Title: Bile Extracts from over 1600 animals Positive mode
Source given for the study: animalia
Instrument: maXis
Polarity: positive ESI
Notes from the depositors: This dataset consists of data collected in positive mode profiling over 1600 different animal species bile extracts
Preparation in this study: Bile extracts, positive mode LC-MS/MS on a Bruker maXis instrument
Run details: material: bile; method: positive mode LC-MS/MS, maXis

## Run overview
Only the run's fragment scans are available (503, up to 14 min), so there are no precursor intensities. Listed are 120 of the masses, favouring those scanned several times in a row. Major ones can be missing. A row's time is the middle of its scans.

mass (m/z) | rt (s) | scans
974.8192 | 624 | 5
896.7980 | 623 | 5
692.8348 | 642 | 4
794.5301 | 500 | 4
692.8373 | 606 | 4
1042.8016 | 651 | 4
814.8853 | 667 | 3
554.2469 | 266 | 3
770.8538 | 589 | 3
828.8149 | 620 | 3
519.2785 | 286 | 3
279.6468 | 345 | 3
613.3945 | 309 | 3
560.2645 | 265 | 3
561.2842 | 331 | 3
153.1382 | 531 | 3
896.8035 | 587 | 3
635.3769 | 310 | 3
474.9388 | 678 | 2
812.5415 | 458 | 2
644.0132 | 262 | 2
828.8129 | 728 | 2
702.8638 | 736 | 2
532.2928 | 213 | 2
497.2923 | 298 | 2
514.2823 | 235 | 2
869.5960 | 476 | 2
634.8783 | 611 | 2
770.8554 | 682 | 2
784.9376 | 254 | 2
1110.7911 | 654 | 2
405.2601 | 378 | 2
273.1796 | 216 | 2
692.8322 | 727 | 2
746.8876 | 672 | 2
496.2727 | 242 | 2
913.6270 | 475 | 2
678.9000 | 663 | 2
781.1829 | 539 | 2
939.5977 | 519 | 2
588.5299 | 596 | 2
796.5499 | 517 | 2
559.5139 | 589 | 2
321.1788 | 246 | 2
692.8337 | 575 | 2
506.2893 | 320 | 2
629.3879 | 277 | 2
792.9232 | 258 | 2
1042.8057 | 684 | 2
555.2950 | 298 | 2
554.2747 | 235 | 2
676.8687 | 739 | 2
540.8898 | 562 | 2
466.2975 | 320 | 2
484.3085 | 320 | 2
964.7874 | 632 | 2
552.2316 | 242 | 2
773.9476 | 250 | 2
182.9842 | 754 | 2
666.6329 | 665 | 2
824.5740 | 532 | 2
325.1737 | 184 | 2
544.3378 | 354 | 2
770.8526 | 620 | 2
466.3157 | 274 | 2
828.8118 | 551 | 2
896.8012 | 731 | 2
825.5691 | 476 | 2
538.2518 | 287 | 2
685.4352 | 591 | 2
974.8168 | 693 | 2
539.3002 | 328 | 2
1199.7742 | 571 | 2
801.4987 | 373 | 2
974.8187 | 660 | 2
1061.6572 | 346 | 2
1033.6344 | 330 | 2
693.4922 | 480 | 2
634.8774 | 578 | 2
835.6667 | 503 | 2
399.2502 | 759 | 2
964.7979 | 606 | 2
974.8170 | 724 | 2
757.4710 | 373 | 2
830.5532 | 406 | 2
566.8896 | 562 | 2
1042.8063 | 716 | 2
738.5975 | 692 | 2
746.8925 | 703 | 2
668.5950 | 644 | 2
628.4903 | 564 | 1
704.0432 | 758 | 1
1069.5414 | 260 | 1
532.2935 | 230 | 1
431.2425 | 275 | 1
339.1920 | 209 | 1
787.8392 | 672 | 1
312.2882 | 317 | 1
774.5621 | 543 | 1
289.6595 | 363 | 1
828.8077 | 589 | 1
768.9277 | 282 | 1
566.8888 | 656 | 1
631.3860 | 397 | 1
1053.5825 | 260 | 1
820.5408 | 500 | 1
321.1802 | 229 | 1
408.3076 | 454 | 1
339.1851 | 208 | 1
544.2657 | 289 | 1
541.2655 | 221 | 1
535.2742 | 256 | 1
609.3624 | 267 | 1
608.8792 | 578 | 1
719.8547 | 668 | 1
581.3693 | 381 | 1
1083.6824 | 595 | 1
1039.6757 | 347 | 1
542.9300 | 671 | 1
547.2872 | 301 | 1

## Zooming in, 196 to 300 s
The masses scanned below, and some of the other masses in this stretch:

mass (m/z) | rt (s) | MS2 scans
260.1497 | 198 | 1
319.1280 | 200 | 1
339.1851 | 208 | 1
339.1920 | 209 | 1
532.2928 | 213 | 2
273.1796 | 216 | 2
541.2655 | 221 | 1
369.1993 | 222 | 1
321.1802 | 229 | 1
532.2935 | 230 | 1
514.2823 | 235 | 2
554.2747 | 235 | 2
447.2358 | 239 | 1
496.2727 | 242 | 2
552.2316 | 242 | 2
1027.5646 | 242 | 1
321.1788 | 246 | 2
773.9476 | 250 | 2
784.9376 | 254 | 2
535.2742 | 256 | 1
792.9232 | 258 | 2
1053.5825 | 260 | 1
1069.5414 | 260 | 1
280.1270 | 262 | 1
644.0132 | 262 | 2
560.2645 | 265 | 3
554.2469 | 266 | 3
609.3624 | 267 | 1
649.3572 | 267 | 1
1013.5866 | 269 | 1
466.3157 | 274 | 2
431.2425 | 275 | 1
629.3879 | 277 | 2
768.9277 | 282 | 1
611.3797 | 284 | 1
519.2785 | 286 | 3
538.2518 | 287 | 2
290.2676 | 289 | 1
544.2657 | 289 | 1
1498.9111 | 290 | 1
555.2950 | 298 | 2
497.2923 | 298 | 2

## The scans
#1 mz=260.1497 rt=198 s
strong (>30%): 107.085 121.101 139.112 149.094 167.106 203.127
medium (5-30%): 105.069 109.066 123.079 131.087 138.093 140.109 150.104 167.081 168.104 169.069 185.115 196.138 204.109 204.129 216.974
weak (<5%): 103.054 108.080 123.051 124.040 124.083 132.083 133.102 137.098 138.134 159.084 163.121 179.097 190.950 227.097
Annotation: Ion formula probably C12H22NO5+.
Annotated peaks: 103.054 C8H7+; 105.069 C8H9+; 107.085 C8H11+; 108.080 C7H10N+; 109.066 C7H9O+; 121.101 C9H13+; 123.079 C8H11O+; 124.040 C6H6NO2+; 131.087 C10H11+; 133.102 C10H13+; 139.112 C9H15O+; 149.094 C10H13O+; 167.106 C10H15O2+ (C2H7NO3 lost); 203.127 C10H19O4+ (C2H3NO lost)

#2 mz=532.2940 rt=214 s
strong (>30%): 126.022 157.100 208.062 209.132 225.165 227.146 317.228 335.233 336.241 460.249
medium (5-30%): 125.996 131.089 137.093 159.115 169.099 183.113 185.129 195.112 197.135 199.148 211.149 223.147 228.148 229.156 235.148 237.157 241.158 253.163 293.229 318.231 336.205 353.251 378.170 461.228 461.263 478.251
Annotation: Likely formula C26H45NO8S ([M+H]+, ion C26H46NO8S+).
Annotated peaks: 126.022 C2H8NO3S+; 131.089 C7H15S+; 157.100 C12H13+; 159.115 C12H15+; 197.135 C12H21S+; 199.148 C15H19+; 208.062 C7H14NO4S+; 209.132 C16H17+; 211.149 C16H19+; 223.147 C17H19+; 227.146 C13H23OS+; 229.156 C16H21O+; 235.148 C18H19+; 241.158 C17H21O+; 335.233 C24H31O+; 336.241 C16H34NO6+; 460.249 C26H38NO4S+

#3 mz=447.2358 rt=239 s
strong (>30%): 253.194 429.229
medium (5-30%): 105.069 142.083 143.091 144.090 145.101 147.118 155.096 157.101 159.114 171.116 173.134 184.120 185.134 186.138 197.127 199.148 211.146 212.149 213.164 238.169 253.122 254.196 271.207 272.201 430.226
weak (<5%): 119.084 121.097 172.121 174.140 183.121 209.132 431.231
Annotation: Ion formula probably C25H35O7+. A better scan would help confirm this.
Annotated peaks: 105.069 C8H9+; 145.101 C11H13+; 147.118 C11H15+; 157.101 C12H13+; 171.116 C13H15+; 185.134 C14H17+; 199.148 C15H19+; 209.132 C16H17+; 213.164 C16H21+; 253.122 C17H17O2+; 253.194 C19H25+; 271.207 C19H27O+; 429.229 C25H33O6+ (H2O lost)

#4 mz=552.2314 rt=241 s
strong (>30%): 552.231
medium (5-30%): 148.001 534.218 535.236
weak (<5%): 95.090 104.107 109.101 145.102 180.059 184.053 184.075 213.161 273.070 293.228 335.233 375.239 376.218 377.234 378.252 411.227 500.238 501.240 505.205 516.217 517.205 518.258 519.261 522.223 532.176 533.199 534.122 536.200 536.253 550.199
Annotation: Mass differences fit CH2O to 522.223. Small ions: 145.102 C11H13+, 109.101 C8H13+, 104.107 C5H14NO+. Formula: undetermined. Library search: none.

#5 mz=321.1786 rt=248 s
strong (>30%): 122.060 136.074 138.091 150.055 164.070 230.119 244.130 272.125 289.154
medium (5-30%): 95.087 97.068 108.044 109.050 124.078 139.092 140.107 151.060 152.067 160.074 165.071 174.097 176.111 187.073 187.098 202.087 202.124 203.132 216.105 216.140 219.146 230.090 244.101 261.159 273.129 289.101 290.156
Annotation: Mass differences fit CH4O to 289.154, C2H4O2 to 261.159. Small ions: 95.087 C7H11+. Formula candidates: C17H25N2O4+, score 0.30. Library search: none.

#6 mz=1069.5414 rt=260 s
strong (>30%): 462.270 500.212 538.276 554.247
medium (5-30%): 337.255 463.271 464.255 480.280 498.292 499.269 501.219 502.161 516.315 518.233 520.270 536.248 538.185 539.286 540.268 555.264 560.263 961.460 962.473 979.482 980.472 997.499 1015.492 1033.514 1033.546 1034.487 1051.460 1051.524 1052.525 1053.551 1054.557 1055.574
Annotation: Ion formula C52H90KN2O14S2+; adduct and structure open. This ion alone may not settle the call.

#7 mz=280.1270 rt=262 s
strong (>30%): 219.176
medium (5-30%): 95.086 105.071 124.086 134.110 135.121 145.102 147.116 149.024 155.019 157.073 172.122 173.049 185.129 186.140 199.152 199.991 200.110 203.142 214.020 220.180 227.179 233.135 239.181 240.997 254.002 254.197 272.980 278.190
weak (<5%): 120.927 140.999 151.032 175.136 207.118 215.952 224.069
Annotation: Small ions: 95.086 C7H11+. Formula: undetermined. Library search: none.

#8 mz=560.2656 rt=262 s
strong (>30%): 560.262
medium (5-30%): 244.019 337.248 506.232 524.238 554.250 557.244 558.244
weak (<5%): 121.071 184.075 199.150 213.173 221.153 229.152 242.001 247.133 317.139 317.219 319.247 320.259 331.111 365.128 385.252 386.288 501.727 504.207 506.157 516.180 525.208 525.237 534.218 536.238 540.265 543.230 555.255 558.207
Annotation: Mass differences fit 3 H2O to 506.232, C4H8 to 504.207. Formula: undetermined. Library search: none.

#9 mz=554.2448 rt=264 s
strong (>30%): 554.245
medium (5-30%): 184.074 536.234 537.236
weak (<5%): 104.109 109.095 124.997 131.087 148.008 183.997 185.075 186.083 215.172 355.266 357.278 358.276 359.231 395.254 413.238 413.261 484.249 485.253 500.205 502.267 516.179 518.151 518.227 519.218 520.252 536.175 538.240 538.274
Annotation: Mass differences fit H2O to 536.234, 2 H2O to 518.227. Formula: undetermined. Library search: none.

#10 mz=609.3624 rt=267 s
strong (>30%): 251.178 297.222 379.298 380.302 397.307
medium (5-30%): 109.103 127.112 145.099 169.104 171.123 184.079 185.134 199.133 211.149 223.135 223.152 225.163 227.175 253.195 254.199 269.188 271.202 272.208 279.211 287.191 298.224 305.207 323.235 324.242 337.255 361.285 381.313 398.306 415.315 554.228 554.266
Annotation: Ion formula probably C33H53O10+. Class: Steroids and steroid derivatives.
Annotated peaks: 127.112 C8H15O+; 145.099 C11H13+; 199.133 C11H19O3+; 211.149 C16H19+; 223.152 C10H23O5+; 225.163 C17H21+; 251.178 C19H23+; 253.195 C19H25+; 269.188 C19H25O+; 279.211 C21H27+; 297.222 C21H29O+; 323.235 C23H31O+; 337.255 C17H37O6+; 379.298 C27H39O+; 381.313 C27H41O+; 397.307 C27H41O2+

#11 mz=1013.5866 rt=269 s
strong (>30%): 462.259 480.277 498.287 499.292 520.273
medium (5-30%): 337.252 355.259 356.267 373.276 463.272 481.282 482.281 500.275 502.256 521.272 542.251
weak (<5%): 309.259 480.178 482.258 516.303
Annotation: Ion formula probably C52H89N2O13S2+. This ion alone may not settle the call.

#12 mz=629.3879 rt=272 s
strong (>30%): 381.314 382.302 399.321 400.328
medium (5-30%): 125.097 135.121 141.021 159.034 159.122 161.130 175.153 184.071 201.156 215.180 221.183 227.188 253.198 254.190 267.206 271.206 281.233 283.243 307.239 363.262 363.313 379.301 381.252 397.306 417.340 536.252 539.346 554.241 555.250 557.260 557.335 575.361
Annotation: Ion formula C33H57O11+; adduct and structure open. A better scan would help confirm this. Some main peaks are unassigned, so the spectrum may be mixed.

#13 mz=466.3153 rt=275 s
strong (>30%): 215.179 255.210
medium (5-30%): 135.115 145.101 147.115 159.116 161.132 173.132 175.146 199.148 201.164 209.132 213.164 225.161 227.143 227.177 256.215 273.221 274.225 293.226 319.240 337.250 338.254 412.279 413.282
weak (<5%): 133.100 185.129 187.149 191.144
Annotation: Ion formula C26H44NO6+; adduct and structure open. Class: Steroids and steroid derivatives. A better scan would help confirm this.
Annotated peaks: 133.100 C10H13+; 135.115 C10H15+; 145.101 C11H13+; 147.115 C11H15+; 159.116 C12H15+; 161.132 C12H17+; 173.132 C13H17+; 187.149 C14H19+; 191.144 C13H19O+; 199.148 C15H19+; 201.164 C15H21+; 209.132 C16H17+; 213.164 C16H21+; 215.179 C16H23+; 225.161 C17H21+; 227.143 C16H19O+; 227.177 C17H23+; 255.210 C19H27+; 273.221 C19H29O+; 319.240 C24H31+; 337.250 C24H33O+

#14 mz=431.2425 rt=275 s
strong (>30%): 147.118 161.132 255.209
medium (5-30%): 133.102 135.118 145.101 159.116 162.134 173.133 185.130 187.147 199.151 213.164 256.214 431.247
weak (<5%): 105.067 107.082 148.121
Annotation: [M+H-2H2O]+ of C25H38O8; probably Androsterone glucuronide, CC12CCC3C(CCC4CC(OC5OC(C(=O)O)C(O)C(O)C5O)CCC43C)C1CCC2=O or a near isomer. Class: Steroids and steroid derivatives.
Annotated peaks: 133.102 C10H13+; 145.101 C11H13+; 147.118 C11H15+; 159.116 C12H15+; 161.132 C12H17+; 173.133 C13H17+; 185.130 C14H17+; 187.147 C14H19+; 213.164 C16H21+; 255.209 C19H27+; 431.247 C25H35O6+ precursor

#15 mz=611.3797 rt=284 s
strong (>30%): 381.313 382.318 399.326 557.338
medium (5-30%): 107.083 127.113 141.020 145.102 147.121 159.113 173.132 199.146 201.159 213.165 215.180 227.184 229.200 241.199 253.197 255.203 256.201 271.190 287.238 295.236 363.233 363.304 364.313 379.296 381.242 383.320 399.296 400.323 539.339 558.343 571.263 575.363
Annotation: Ion formula probably C33H55O10+. This ion alone may not settle the call.
Annotated peaks: 145.102 C11H13+; 173.132 C13H17+; 213.165 C16H21+; 215.180 C16H23+; 253.197 C19H25+; 271.190 C15H27O4+; 287.238 C20H31O+; 381.313 C27H41O+; 399.326 C27H43O2+; 539.339 C33H47O6+

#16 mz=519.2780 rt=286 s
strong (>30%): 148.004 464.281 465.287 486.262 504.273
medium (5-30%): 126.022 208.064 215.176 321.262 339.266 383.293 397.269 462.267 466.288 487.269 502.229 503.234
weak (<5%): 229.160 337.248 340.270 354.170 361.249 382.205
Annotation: Ion formula probably C27H44NaO6S+. This ion alone may not settle the call. Some main peaks are unassigned, so the spectrum may be mixed.

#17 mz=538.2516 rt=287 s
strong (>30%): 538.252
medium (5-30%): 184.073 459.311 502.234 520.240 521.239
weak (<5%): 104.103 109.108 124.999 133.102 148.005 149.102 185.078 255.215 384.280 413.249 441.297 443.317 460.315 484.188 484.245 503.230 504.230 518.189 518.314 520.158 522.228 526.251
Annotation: Mass differences fit H2O to 520.240, 2 H2O to 502.234. Formula candidates: C27H35F3N3O5+, score 0.17. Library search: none.

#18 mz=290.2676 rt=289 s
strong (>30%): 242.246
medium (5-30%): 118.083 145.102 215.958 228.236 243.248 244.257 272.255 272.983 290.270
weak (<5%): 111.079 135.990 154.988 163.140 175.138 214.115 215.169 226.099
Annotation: Likely formula C16H35NO3 ([M+H]+, ion C16H36NO3+).
Annotated peaks: 111.079 C7H11O+; 242.246 C15H32NO+ (CH4O2 lost); 290.270 C16H36NO3+ precursor

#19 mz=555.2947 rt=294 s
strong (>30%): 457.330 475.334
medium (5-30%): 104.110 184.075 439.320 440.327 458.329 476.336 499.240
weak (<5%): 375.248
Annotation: Likely formula C27H48O8S ([M+Na]+, ion C27H48NaO8S+). Some main peaks are unassigned, so the spectrum may be mixed.

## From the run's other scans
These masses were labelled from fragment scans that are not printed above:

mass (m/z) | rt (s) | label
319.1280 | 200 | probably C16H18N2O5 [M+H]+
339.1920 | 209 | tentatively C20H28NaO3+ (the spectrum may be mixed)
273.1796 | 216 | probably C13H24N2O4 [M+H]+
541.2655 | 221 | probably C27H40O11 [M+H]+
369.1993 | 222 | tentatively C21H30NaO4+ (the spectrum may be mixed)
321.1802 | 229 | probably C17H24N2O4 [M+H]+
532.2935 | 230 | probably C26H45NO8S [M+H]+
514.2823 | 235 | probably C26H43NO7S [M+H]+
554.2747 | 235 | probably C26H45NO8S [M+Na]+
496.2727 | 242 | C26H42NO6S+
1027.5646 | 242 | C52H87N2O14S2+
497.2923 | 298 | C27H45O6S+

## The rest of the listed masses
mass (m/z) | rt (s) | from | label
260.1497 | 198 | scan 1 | tentatively C12H22NO5+
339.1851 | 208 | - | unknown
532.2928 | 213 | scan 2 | probably C26H45NO8S [M+H]+
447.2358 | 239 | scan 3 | tentatively C25H35O7+
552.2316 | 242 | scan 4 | unknown
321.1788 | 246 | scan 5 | unknown
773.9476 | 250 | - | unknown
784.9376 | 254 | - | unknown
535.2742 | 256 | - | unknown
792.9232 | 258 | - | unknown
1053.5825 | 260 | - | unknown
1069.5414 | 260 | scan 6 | probably C52H90KN2O14S2+
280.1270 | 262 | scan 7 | unknown
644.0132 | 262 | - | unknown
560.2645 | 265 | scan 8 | unknown
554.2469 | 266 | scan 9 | unknown
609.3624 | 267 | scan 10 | tentatively C33H53O10+
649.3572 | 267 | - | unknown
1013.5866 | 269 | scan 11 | tentatively C52H89N2O13S2+
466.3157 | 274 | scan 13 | probably C26H44NO6+
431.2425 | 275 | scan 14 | likely Androsterone glucuronide or an isomer, C25H38O8 [M+H-2H2O]+
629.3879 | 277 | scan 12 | probably C33H57O11+ (the spectrum may be mixed)
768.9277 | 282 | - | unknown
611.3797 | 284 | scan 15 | tentatively C33H55O10+
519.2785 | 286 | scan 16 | tentatively C27H44NaO6S+ (the spectrum may be mixed)
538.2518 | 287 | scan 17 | unknown
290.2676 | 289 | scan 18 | probably C16H35NO3 [M+H]+
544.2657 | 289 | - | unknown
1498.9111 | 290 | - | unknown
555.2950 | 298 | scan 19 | probably C27H48O8S [M+Na]+ (the spectrum may be mixed)